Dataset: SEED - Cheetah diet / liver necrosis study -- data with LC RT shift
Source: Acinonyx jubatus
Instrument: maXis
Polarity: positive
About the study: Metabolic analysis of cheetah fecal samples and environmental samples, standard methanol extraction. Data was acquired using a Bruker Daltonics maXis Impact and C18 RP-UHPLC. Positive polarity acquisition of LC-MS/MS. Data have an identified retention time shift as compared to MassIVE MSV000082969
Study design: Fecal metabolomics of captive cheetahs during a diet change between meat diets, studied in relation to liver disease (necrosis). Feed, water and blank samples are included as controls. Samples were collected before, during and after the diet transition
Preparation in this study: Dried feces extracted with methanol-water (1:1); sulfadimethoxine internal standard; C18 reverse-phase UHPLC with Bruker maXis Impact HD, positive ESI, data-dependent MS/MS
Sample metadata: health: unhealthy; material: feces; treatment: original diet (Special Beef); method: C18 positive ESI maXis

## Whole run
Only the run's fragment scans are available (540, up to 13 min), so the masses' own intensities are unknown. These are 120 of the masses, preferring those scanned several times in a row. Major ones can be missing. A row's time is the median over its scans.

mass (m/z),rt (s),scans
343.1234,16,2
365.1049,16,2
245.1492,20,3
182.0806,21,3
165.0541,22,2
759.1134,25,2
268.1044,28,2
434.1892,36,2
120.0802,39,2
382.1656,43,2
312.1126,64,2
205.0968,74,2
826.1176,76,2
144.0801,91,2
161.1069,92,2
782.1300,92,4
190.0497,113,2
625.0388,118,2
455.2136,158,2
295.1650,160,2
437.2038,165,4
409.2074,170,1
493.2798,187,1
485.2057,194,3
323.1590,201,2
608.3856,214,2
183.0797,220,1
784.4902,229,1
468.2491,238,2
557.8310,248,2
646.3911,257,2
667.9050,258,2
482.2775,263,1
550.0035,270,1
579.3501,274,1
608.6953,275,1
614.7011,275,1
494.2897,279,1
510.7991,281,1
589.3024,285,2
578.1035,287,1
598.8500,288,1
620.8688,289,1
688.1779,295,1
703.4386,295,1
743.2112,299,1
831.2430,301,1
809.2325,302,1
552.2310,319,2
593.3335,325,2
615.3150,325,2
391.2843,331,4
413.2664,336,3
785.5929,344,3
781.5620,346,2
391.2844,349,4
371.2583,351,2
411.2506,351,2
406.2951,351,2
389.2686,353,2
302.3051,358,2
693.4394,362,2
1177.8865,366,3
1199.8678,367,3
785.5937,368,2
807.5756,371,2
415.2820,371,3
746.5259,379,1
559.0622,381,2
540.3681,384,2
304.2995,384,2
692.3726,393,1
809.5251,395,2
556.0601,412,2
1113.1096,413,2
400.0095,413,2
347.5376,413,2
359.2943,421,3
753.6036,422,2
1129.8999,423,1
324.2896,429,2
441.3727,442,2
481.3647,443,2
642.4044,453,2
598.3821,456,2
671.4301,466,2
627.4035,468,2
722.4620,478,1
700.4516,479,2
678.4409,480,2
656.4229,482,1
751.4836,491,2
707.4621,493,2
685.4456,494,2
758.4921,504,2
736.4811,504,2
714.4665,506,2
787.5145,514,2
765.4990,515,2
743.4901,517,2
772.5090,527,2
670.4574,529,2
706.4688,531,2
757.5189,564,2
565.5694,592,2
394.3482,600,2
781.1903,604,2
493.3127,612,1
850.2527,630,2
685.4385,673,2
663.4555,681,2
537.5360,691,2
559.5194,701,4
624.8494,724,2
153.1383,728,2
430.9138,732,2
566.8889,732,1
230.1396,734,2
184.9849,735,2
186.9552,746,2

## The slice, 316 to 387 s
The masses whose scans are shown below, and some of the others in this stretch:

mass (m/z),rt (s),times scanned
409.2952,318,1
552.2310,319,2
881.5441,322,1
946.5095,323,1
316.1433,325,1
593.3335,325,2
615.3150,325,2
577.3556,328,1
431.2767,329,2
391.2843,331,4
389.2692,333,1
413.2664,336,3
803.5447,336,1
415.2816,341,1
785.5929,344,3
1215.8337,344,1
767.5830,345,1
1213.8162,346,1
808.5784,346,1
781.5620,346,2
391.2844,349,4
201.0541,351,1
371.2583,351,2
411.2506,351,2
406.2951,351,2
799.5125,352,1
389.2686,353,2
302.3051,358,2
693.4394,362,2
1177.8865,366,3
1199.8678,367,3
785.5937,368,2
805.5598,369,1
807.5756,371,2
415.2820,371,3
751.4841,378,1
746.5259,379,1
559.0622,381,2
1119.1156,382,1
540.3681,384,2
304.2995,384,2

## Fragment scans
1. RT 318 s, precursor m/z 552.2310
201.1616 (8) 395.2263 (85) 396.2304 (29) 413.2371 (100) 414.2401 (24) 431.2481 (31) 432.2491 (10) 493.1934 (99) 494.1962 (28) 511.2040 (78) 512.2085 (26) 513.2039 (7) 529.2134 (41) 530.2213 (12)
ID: Tentative formulas, best first: C28H39KN3O4S+, score 0.39.

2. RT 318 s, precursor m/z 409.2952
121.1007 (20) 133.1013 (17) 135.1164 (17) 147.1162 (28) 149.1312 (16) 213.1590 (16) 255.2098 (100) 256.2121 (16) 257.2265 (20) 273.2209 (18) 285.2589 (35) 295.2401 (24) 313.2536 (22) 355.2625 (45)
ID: Likely formula C24H40O5 ([M+H]+, ion C24H41O5+).
Annotated peaks:
- 121.1007: C9H13+
- 133.1013: C10H13+
- 135.1164: C10H15+
- 147.1162: C11H15+
- 149.1312: C11H17+
- 257.2265: C19H29+
- 273.2209: C19H29O+
- 295.2401: C22H31+
- 313.2536: C22H33O+
- 355.2625: C24H35O2+ (3 H2O lost)

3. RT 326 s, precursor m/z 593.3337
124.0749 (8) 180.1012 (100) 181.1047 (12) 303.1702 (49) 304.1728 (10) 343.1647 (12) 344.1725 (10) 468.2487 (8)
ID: Tentatively Urobilinogen, CCC1=C(C)C(Cc2[nH]c(Cc3[nH]c(CC4NC(=O)C(C)=C4CC)c(C)c3CCC(=O)O)c(CCC(=O)O)c2C)NC1=O (C33H44N4O6, [M+H]+).
Candidates for C33H44N4O6 [M+H]+, with the chance of each:
- Urobilinogen, CCC1=C(C)C(Cc2[nH]c(Cc3[nH]c(CC4NC(=O)C(C)=C4CC)c(C)c3CCC(=O)O)c(CCC(=O)O)c2C)NC1=O (65%)
- CCC1=C(C)C(Cc2[nH]c(Cc3[nH]c(CC4NC(=O)C(CC)=C4C)c(C)c3CCC(=O)O)c(CCC(=O)O)c2C)NC1=O (6%)
- something else (29%)
Annotated peaks:
- 124.0749: C7H10NO+
- 180.1012: C10H14NO2+
- 303.1702: C17H23N2O3+
- 343.1647: C19H23N2O4+
- 344.1725: C22H22N3O+

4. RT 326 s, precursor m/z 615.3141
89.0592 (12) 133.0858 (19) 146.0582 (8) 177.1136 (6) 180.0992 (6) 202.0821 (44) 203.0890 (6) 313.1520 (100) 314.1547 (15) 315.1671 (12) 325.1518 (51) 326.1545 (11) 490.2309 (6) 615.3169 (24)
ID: Comes out with scan 3, and together they fit one molecule, C33H44N4O6, as [M+H]+ there and [M+Na]+ here. Tentatively Urobilinogen, CCC1=C(C)C(Cc2[nH]c(Cc3[nH]c(CC4NC(=O)C(C)=C4CC)c(C)c3CCC(=O)O)c(CCC(=O)O)c2C)NC1=O (C33H44N4O6, [M+Na]+).
Candidates for C33H44N4O6 [M+Na]+, with the chance of each:
- Urobilinogen, CCC1=C(C)C(Cc2[nH]c(Cc3[nH]c(CC4NC(=O)C(C)=C4CC)c(C)c3CCC(=O)O)c(CCC(=O)O)c2C)NC1=O (54%)
- CCC1=C(C)C(Cc2[nH]c(Cc3[nH]c(CC4NC(=O)C(CC)=C4C)c(C)c3CCC(=O)O)c(CCC(=O)O)c2C)NC1=O (16%)
- something else (30%)
Annotated peaks:
- 180.0992: C8H15NNaO2+

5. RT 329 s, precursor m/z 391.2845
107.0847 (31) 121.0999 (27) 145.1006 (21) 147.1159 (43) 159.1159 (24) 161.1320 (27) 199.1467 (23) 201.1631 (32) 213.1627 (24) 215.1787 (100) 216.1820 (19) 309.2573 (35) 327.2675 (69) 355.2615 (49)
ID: Level 2: 12-Ketolithocholic acid | C24H38O4 | [M+H]+ | CC(CCC(=O)O)C1CCC2C3CCC4CC(O)CCC4(C)C3CC(=O)C12C.
Annotated peaks:
- 107.0847: C8H11+
- 121.0999: C9H13+
- 145.1006: C11H13+
- 147.1159: C11H15+
- 159.1159: C12H15+
- 161.1320: C12H17+
- 199.1467: C15H19+
- 201.1631: C15H21+
- 213.1627: C16H21+
- 215.1787: C16H23+
- 309.2573: C23H33+
- 327.2675: C23H35O+ (CH2O2 + H2O lost)
- 355.2615: C24H35O2+ (2 H2O lost)

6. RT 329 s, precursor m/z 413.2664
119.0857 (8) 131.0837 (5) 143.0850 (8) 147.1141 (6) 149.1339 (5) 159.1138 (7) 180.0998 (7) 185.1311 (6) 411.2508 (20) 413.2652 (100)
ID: Appears at about the same time as scan 5, and together they fit one molecule, C24H38O4, as [M+H]+ there and [M+Na]+ here. That would make the ion C24H38NaO4+.
Candidates for C24H38O4 [M+Na]+, with the chance of each:
- CCC=CC=CC=CCCCCCCCCC1(C)CC2(C)OC(=O)CC2OO1 (16%)
- C=CC(C)(CCC1C(=C)CCC2C(C)(C)C(OC(C)=O)CCC12C)OC(C)=O (7%)
- something else (77%)
Annotated peaks:
- 119.0857: C9H11+
- 143.0850: C11H11+
- 185.1311: C14H17+
- 413.2652: C24H38NaO4+ (precursor)

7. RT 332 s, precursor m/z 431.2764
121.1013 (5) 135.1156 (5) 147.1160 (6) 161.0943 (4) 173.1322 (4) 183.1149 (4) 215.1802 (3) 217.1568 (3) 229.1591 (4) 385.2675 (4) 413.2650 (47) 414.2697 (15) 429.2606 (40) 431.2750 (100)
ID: Tentatively cholic acid, CC(CCC(=O)O)C1CCC2C3C(O)CC4CC(O)CCC4(C)C3CC(O)C12C or a related isomer (C24H40O5, [M+Na]+). Class: Steroids and steroid derivatives.
Candidates for C24H40O5 [M+Na]+, with the chance of each:
- cholic acid, CC(CCC(=O)O)C1CCC2C3C(O)CC4CC(O)CCC4(C)C3CC(O)C12C (22%)
- 3a,7a,14a-(OH)3-5b-cholanic acid, CC(CCC(=O)O)C1CCC2(O)C3C(O)CC4CC(O)CCC4(C)C3CCC12C (13%)
- avicholic acid, CC(CCC(=O)O)C1C(O)CC2C3C(O)CC4CC(O)CCC4(C)C3CCC21C (9%)
- beta-Phocaecholate, CC(CC(O)C(=O)O)C1CCC2C3C(O)CC4CC(O)CCC4(C)C3CCC12C (9%)
- 3alpha,12alpha,16alpha-Trihydroxy-5beta-cholan-24-oic Acid, CC(CCC(=O)O)C1C(O)CC2C3CCC4CC(O)CCC4(C)C3CC(O)C21C (8%)
- something else (39%)
Annotated peaks:
- 121.1013: C9H13+
- 135.1156: C10H15+
- 147.1160: C11H15+
- 173.1322: C13H17+
- 229.1591: C16H21O+
- 385.2675: C23H38NaO3+ (CH2O2 lost)
- 413.2650: C24H38NaO4+ (H2O lost)
- 431.2750: C24H40NaO5+ (precursor)

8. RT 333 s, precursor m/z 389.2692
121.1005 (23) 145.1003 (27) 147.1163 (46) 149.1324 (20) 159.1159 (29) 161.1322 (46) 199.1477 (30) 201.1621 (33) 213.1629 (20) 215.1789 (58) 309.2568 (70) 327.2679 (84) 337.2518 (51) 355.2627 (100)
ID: The ion is C24H37O4+.
Candidates, with the chance of each:
- 3,12-Diketocholanic acid, CC(CCC(=O)O)C1CCC2C3CCC4CC(=O)CCC4(C)C3CC(=O)C12C as [M+H]+ (6%)
- 3-alpha-7-beta-12-keto, CC(CCC(=O)O)C1CCC2C3C(O)CC4CC(O)CCC4(C)C3CC(=O)C12C as [M+H-H2O]+ (5%)
- something else (89%)
Annotated peaks:
- 121.1005: C9H13+
- 145.1003: C11H13+
- 147.1163: C11H15+
- 149.1324: C11H17+
- 159.1159: C12H15+
- 161.1322: C12H17+
- 199.1477: C15H19+
- 201.1621: C15H21+
- 213.1629: C16H21+
- 215.1789: C16H23+
- 309.2568: C23H33+ (CH4O4 lost)
- 327.2679: C23H35O+ (CH2O3 lost)

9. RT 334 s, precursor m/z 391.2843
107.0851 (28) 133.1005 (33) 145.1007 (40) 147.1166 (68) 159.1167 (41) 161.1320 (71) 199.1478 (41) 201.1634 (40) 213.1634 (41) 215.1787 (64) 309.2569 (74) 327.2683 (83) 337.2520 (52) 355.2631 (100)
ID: 12-Ketolithocholic acid, C24H38O4, [M+H]+, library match (level 2). SMILES CC(CCC(=O)O)C1CCC2C3CCC4CC(O)CCC4(C)C3CC(=O)C12C.
Annotated peaks:
- 107.0851: C8H11+
- 133.1005: C10H13+
- 145.1007: C11H13+
- 147.1166: C11H15+
- 159.1167: C12H15+
- 161.1320: C12H17+
- 199.1478: C15H19+
- 201.1634: C15H21+
- 213.1634: C16H21+
- 215.1787: C16H23+
- 309.2569: C23H33+
- 327.2683: C23H35O+ (CH2O2 + H2O lost)
- 337.2520: C24H33O+ (3 H2O lost)
- 355.2631: C24H35O2+ (2 H2O lost)

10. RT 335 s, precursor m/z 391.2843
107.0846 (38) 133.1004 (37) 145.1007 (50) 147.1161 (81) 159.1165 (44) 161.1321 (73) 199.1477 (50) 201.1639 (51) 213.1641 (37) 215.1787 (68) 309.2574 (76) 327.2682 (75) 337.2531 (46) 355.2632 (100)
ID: 12-Ketolithocholic acid, C24H38O4, [M+H]+, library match (level 2). SMILES CC(CCC(=O)O)C1CCC2C3CCC4CC(O)CCC4(C)C3CC(=O)C12C.
Annotated peaks:
- 107.0846: C8H11+
- 133.1004: C10H13+
- 145.1007: C11H13+
- 147.1161: C11H15+
- 159.1165: C12H15+
- 161.1321: C12H17+
- 199.1477: C15H19+
- 201.1639: C15H21+
- 213.1641: C16H21+
- 215.1787: C16H23+
- 309.2574: C23H33+
- 327.2682: C23H35O+ (CH2O2 + H2O lost)
- 337.2531: C24H33O+ (3 H2O lost)
- 355.2632: C24H35O2+ (2 H2O lost)

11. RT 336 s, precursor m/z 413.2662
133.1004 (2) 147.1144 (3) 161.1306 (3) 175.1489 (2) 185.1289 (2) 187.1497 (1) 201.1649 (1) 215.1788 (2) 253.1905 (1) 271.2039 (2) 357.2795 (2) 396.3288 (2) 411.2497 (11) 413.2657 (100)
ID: Appears at about the same time as scan 5, and the two masses fit one molecule, C24H38O4, as [M+H]+ there and [M+Na]+ here. So this ion is probably C24H38NaO4+.

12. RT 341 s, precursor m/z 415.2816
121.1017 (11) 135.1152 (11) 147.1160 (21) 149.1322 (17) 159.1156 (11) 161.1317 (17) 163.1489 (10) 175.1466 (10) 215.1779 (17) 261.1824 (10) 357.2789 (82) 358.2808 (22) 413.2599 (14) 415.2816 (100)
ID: C24H40O4, [M+Na]+: ChenoDeoxyCholic acid or an isomer (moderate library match). CC(CCC(=O)O)C1CCC2C3C(O)CC4CC(O)CCC4(C)C3CCC12C The isomer Isodeoxycholic acid (CC(CCC(=O)O)C1CCC2C3C(O)CC4CCCCC4(C)C3CC(O)C12C) fits about as well.
Annotated peaks:
- 121.1017: C9H13+
- 135.1152: C10H15+
- 147.1160: C11H15+
- 149.1322: C11H17+
- 159.1156: C12H15+
- 161.1317: C12H17+
- 175.1466: C13H19+
- 215.1779: C16H23+
- 357.2789: C24H37O2+
- 415.2816: C24H40NaO4+ (precursor)

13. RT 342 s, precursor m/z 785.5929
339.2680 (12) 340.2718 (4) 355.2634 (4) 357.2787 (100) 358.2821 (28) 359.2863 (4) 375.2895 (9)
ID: Elutes with scan 12, and the two masses fit one molecule, C24H40O4, as [M+Na]+ there and [2M+H]+ here. The ion is then C48H81O8+.
Annotated peaks:
- 339.2680: C24H35O+
- 357.2787: C24H37O2+
- 375.2895: C24H39O3+

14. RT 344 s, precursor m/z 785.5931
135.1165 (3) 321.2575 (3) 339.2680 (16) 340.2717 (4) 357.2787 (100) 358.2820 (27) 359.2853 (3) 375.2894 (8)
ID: Comes out with scan 12, and together they fit one molecule, C24H40O4, as [M+Na]+ there and [2M+H]+ here. The ion is then C48H81O8+.
Annotated peaks:
- 339.2680: C24H35O+
- 357.2787: C24H37O2+
- 375.2894: C24H39O3+

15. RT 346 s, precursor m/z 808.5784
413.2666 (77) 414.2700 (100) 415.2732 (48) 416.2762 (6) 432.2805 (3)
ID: Best ion formula, uncertain: C48H80NaO8+. What was isolated is the M+1 isotope of that ion.

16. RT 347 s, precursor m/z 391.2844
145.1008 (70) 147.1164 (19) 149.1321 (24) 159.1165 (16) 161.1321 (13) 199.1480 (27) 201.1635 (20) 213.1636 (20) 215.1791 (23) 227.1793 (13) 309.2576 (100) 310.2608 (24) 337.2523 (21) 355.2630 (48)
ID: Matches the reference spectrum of 12-Ketolithocholic acid. Formula C24H38O4, ion [M+H]+, structure CC(CCC(=O)O)C1CCC2C3CCC4CC(O)CCC4(C)C3CC(=O)C12C.
Annotated peaks:
- 145.1008: C11H13+
- 147.1164: C11H15+
- 149.1321: C11H17+
- 159.1165: C12H15+
- 161.1321: C12H17+
- 199.1480: C15H19+
- 201.1635: C15H21+
- 213.1636: C16H21+
- 215.1791: C16H23+
- 227.1793: C17H23+
- 309.2576: C23H33+
- 337.2523: C24H33O+ (3 H2O lost)
- 355.2630: C24H35O2+ (2 H2O lost)

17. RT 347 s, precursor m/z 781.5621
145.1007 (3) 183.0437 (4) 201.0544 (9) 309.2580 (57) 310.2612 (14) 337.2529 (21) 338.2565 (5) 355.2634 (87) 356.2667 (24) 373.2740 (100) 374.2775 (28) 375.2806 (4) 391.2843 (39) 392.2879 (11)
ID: Elutes with scan 16, and together they fit one molecule, C24H38O4, as [M+H]+ there and [2M+H]+ here. The ion is then C48H77O8+.
Annotated peaks:
- 183.0437: C12H7O2+
- 201.0544: C12H9O3+
- 309.2580: C23H33+
- 337.2529: C24H33O+
- 355.2634: C24H35O2+
- 373.2740: C24H37O3+
- 391.2843: C24H39O4+

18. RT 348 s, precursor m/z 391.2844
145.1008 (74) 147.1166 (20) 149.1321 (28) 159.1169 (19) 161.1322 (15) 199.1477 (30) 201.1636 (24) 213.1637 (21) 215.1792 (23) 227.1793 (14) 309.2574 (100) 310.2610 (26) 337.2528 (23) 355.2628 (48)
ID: [M+H]+ of 12-Ketolithocholic acid (C24H38O4); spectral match. CC(CCC(=O)O)C1CCC2C3CCC4CC(O)CCC4(C)C3CC(=O)C12C.
Annotated peaks:
- 145.1008: C11H13+
- 147.1166: C11H15+
- 149.1321: C11H17+
- 159.1169: C12H15+
- 161.1322: C12H17+
- 199.1477: C15H19+
- 201.1636: C15H21+
- 213.1637: C16H21+
- 215.1792: C16H23+
- 227.1793: C17H23+
- 309.2574: C23H33+
- 337.2528: C24H33O+ (3 H2O lost)
- 355.2628: C24H35O2+ (2 H2O lost)

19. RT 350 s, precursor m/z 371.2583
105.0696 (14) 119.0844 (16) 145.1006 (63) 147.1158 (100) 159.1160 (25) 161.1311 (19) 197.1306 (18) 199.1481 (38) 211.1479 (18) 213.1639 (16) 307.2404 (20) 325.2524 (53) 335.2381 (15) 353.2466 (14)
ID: The ion is C24H35O3+. May be an in-source fragment.
Annotated peaks:
- 105.0696: C8H9+
- 119.0844: C9H11+
- 145.1006: C11H13+
- 147.1158: C11H15+
- 159.1160: C12H15+
- 161.1311: C12H17+
- 197.1306: C15H17+
- 199.1481: C15H19+
- 211.1479: C16H19+
- 213.1639: C16H21+
- 307.2404: C23H31+ (CH2O2 + H2O lost)
- 325.2524: C23H33O+ (CH2O2 lost)
- 335.2381: C24H31O+ (2 H2O lost)
- 353.2466: C24H33O2+ (H2O lost)

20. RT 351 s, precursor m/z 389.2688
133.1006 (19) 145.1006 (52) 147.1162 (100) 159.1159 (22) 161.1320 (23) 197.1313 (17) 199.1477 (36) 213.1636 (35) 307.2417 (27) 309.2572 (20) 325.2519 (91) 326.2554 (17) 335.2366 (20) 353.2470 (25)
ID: The ion is C24H37O4+. Class: Steroids and steroid derivatives.
Annotated peaks:
- 133.1006: C10H13+
- 145.1006: C11H13+
- 147.1162: C11H15+
- 159.1159: C12H15+
- 161.1320: C12H17+
- 197.1313: C15H17+
- 199.1477: C15H19+
- 213.1636: C16H21+
- 307.2417: C23H31+
- 309.2572: C23H33+ (CH4O4 lost)
- 325.2519: C23H33O+ (CH2O2 + H2O lost)
- 335.2366: C24H31O+ (3 H2O lost)
- 353.2470: C24H33O2+ (2 H2O lost)

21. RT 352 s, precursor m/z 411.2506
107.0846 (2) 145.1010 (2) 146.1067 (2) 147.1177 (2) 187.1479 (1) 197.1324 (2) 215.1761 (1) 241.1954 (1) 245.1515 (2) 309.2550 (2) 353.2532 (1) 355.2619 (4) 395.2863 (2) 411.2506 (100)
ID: Likely formula C24H36O4 ([M+Na]+, ion C24H36NaO4+). This scan alone may not settle the call.
Candidates for C24H36O4 [M+Na]+, with the chance of each:
- 7alpha-hydroxy-3-oxochol-4-en-24-oate, CC(CCC(=O)O)C1CCC2C3C(O)CC4=CC(=O)CCC4(C)C3CCC12C (15%)
- 3,12-Diketocholanic acid, CC(CCC(=O)O)C1CCC2C3CCC4CC(=O)CCC4(C)C3CC(=O)C12C (7%)
- 3beta-Hydroxy-11-oxo-5beta-chol-8-en-24-oic Acid, CC(CCC(=O)O)C1CCC2C3=C(C(=O)CC21C)C1(C)CCC(O)CC1CC3 (5%)
- 3,6-Diketocholanic acid, CC(CCC(=O)O)C1CCC2C3CC(=O)C4CC(=O)CCC4(C)C3CCC12C (3%)
- something else (70%)
Annotated peaks:
- 107.0846: C8H11+
- 145.1010: C11H13+
- 187.1479: C14H19+
- 197.1324: C15H17+
- 241.1954: C18H25+
- 411.2506: C24H36NaO4+ (precursor)

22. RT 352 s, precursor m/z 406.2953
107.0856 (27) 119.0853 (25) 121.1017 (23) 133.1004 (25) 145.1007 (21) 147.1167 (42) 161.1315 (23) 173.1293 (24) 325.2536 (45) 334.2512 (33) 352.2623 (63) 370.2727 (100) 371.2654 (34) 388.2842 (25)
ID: Comes out with scan 21, and the two masses fit one molecule, C24H36O4, as [M+Na]+ there and [M+NH4]+ here. That would make the ion C24H40NO4+.
Candidates for C24H39NO4 [M+H]+, with the chance of each:
- CC(CCC(=O)O)C1CCC2C3CCC4CC(O)CCC4(C)C3CC(=O)NC12C (7%)
- CC(CCC(=O)O)C1CCC2C3C(=NO)CC4CC(O)CCC4(C)C3CCC12C (6%)
- CC(CCC(N)=O)C1CCC2C3C(O)CC4CC(O)CCC4(C)C3CC(=O)C12C (4%)
- something else (83%)
Annotated peaks:
- 107.0856: C8H11+
- 119.0853: C9H11+
- 121.1017: C9H13+
- 133.1004: C10H13+
- 145.1007: C11H13+
- 147.1167: C11H15+
- 161.1315: C12H17+
- 325.2536: C23H33O+
- 334.2512: C24H32N+
- 352.2623: C24H34NO+ (3 H2O lost)
- 370.2727: C24H36NO2+ (2 H2O lost)
- 388.2842: C24H38NO3+ (H2O lost)

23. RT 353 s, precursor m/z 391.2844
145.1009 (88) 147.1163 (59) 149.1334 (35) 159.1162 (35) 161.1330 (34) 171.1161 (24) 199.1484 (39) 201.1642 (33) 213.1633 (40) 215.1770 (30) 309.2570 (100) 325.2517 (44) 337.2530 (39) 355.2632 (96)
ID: C24H38O4, [M+H]+: 12-Ketolithocholic acid or an isomer (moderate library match). CC(CCC(=O)O)C1CCC2C3CCC4CC(O)CCC4(C)C3CC(=O)C12C.
Annotated peaks:
- 145.1009: C11H13+
- 147.1163: C11H15+
- 159.1162: C12H15+
- 161.1330: C12H17+
- 171.1161: C13H15+
- 199.1484: C15H19+
- 201.1642: C15H21+
- 213.1633: C16H21+
- 309.2570: C23H33+
- 337.2530: C24H33O+ (3 H2O lost)
- 355.2632: C24H35O2+ (2 H2O lost)

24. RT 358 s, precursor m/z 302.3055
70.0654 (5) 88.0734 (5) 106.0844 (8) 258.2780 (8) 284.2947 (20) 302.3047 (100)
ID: The ion is C18H40NO2+.
Annotated peaks:
- 258.2780: C16H36NO+ (C2H4O lost)
- 284.2947: C18H38NO+ (H2O lost)
- 302.3047: C18H40NO2+ (precursor)

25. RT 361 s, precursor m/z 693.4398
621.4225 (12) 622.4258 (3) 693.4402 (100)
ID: [M+Na]+ of C33H66O13; probably CCCCCCCCCCOCCOCCOCCOCCOCCOCCOCCOCCOCCOCCOCCC(=O)O or a near isomer.
Annotated peaks:
- 621.4225: C32H61O11+
- 693.4402: C33H66NaO13+ (precursor)

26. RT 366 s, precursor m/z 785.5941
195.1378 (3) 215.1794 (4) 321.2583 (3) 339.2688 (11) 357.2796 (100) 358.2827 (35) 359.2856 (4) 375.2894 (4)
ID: The ion is C48H81O8+. Class: Steroids and steroid derivatives.
Annotated peaks:
- 339.2688: C24H35O+
- 357.2796: C24H37O2+

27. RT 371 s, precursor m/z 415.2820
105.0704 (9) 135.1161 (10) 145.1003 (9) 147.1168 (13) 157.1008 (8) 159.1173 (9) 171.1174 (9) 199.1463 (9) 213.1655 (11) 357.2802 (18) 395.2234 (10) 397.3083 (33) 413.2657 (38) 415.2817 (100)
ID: The ion is C24H40NaO4+.
Annotated peaks:
- 105.0704: C8H9+
- 135.1161: C10H15+
- 145.1003: C11H13+
- 147.1168: C11H15+
- 157.1008: C12H13+
- 159.1173: C12H15+
- 171.1174: C13H15+
- 415.2817: C24H40NaO4+ (precursor)

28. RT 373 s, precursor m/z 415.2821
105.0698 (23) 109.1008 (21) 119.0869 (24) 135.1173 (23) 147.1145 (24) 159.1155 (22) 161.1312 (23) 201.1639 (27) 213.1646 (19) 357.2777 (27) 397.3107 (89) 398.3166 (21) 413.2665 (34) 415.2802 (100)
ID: The ion is C24H40NaO4+.
Annotated peaks:
- 105.0698: C8H9+
- 109.1008: C8H13+
- 135.1173: C10H15+
- 159.1155: C12H15+
- 161.1312: C12H17+
- 201.1639: C15H21+
- 357.2777: C24H37O2+
- 415.2802: C24H40NaO4+ (precursor)

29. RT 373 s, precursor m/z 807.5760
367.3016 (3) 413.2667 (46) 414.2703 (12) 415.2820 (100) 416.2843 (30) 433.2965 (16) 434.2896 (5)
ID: The ion is C48H80NaO8+.

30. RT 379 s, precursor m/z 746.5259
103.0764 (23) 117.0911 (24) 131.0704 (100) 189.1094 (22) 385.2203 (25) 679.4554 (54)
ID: Best ion formula, uncertain: C36H76NO14+. Class: Organooxygen compounds.
Candidates for C36H72O14 [M+NH4]+, with the chance of each:
- CC(O)COC(C)COC(C)COC(C)COC(C)COC(C)COC(C)COC(C)COC(C)COC(C)COC(C)COC(C)C(=O)O (in silico) (17%)
- something else (83%)
Annotated peaks:
- 117.0911: C6H13O2+
- 131.0704: C6H11O3+
- 385.2203: C20H33O7+
- 679.4554: C35H67O12+

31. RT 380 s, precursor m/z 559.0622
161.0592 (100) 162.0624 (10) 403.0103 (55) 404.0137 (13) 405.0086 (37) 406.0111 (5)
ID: Likely formula C22H18Cl2F6N2O4 ([M+H]+, ion C22H19Cl2F6N2O4+). Class: Benzene and substituted derivatives.

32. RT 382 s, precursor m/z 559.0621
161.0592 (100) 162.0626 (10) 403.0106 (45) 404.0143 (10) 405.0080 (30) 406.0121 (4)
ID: Likely formula C22H18Cl2F6N2O4 ([M+H]+, ion C22H19Cl2F6N2O4+). Class: Benzene and substituted derivatives.

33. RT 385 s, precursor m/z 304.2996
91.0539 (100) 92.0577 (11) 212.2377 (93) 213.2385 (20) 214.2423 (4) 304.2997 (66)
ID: Benzododecinium, CCCCCCCCCCCC[N+](C)(C)Cc1ccccc1 or a close isomer (C21H38N, [M]+).
Annotated peaks:
- 91.0539: C7H7+
- 212.2377: C14H30N+ (C7H8 lost)
- 304.2997: C21H38N+ (precursor)

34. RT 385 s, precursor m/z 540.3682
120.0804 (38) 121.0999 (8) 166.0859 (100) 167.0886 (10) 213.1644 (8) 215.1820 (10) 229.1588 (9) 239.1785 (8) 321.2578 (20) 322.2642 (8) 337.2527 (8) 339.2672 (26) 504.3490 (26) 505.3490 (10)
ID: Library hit: Phe-DCA; C33H49NO5; [M+H]+; CC(CCC(=O)NC(Cc1ccccc1)C(=O)O)C1CCC2C3CCC4CC(O)CCC4(C)C3CC(O)C12C. Ambiguous: Phenylalanine conjugated chenodeoxycholic acid (CC(CCC(=O)NC(Cc1ccccc1)C(=O)O)C1CCC2C3C(O)CC4CC(O)CCC4(C)C3CCC12C) fits too.
Annotated peaks:
- 120.0804: C8H10N+
- 121.0999: C9H13+
- 166.0859: C9H12NO2+
- 213.1644: C16H21+
- 229.1588: C16H21O+
- 239.1785: C18H23+
- 321.2578: C24H33+
- 339.2672: C24H35O+

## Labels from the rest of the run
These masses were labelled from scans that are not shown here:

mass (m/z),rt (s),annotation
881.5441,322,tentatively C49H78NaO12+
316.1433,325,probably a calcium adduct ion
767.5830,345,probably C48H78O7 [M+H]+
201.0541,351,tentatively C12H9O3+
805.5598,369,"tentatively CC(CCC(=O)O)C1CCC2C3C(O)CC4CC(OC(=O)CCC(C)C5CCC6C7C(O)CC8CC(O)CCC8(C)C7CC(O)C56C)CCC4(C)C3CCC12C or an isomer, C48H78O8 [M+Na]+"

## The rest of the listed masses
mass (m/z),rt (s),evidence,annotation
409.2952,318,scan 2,probably C24H40O5 [M+H]+
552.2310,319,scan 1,unassigned
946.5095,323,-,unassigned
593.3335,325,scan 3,"tentatively Urobilinogen, C33H44N4O6 [M+H]+"
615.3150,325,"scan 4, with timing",probably [M+Na]+ of the molecule that gives 593.3335 (tentatively Urobilinogen)
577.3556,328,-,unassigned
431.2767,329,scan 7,"tentatively cholic acid or an isomer, C24H40O5 [M+Na]+"
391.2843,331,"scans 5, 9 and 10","putatively 12-Ketolithocholic acid, C24H38O4 [M+H]+"
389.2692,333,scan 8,C24H37O4+
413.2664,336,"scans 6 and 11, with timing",probably [M+Na]+ of the molecule that gives 391.2843 (putatively 12-Ketolithocholic acid)
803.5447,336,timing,probably [2M+Na]+ of the molecule that gives 391.2843 (putatively 12-Ketolithocholic acid)
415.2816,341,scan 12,"tentatively ChenoDeoxyCholic acid or an isomer, C24H40O4 [M+Na]+"
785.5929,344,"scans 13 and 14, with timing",probably [2M+H]+ of the molecule that gives 415.2816 (tentatively ChenoDeoxyCholic acid or an isomer)
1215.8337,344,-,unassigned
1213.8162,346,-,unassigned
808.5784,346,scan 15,perhaps an isotope peak of C48H80NaO8+
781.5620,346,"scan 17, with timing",probably [2M+H]+ of the molecule that gives 391.2844 (putatively 12-Ketolithocholic acid)
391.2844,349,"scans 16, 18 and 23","putatively 12-Ketolithocholic acid, C24H38O4 [M+H]+"
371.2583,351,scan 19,C24H35O3+
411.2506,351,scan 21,probably C24H36O4 [M+Na]+
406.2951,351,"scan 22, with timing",probably [M+NH4]+ of the molecule that gives 411.2506 (C24H36O4)
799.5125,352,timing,probably [2M+Na]+ of the molecule that gives 411.2506 (C24H36O4)
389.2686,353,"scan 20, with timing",probably [M+H]+ of the molecule that gives 411.2506 (C24H36O4)
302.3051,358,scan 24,C18H40NO2+
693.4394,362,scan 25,"likely CCCCCCCCCCOCCOCCOCCOCCOCCOCCOCCOCCOCCOCCOCCC(=O)O or an isomer, C33H66O13 [M+Na]+, usually a lab contaminant"
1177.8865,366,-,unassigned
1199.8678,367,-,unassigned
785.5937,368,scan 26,C48H81O8+
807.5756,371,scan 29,C48H80NaO8+
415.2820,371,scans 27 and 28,C24H40NaO4+
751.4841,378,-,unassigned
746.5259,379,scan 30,tentatively C36H76NO14+
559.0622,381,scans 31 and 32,probably C22H18Cl2F6N2O4 [M+H]+
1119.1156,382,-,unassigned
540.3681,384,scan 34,"putatively Phe-DCA or an isomer, C33H49NO5 [M+H]+"
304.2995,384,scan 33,"Benzododecinium or an isomer, C21H38N [M]+, usually a lab contaminant"

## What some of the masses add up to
- At 325 s, 2 masses probably come from one molecule, tentatively Urobilinogen (C33H44N4O6): 593.3335 [M+H]+ and 615.3150 [M+Na]+.
- At 331 s, 3 masses probably come from one molecule, putatively 12-Ketolithocholic acid (C24H38O4): 391.2843 [M+H]+, 413.2664 [M+Na]+ and 803.5447 [2M+Na]+.
- At 341 s, 2 masses probably come from one molecule, tentatively ChenoDeoxyCholic acid or an isomer (C24H40O4): 415.2816 [M+Na]+ and 785.5929 [2M+H]+.
- At 349 s, 2 masses probably come from one molecule, putatively 12-Ketolithocholic acid (C24H38O4): 391.2844 [M+H]+ and 781.5620 [2M+H]+.
- At 351 s, 4 masses probably come from one molecule, C24H36O4: 411.2506 [M+Na]+, 389.2686 [M+H]+, 406.2951 [M+NH4]+ and 799.5125 [2M+Na]+.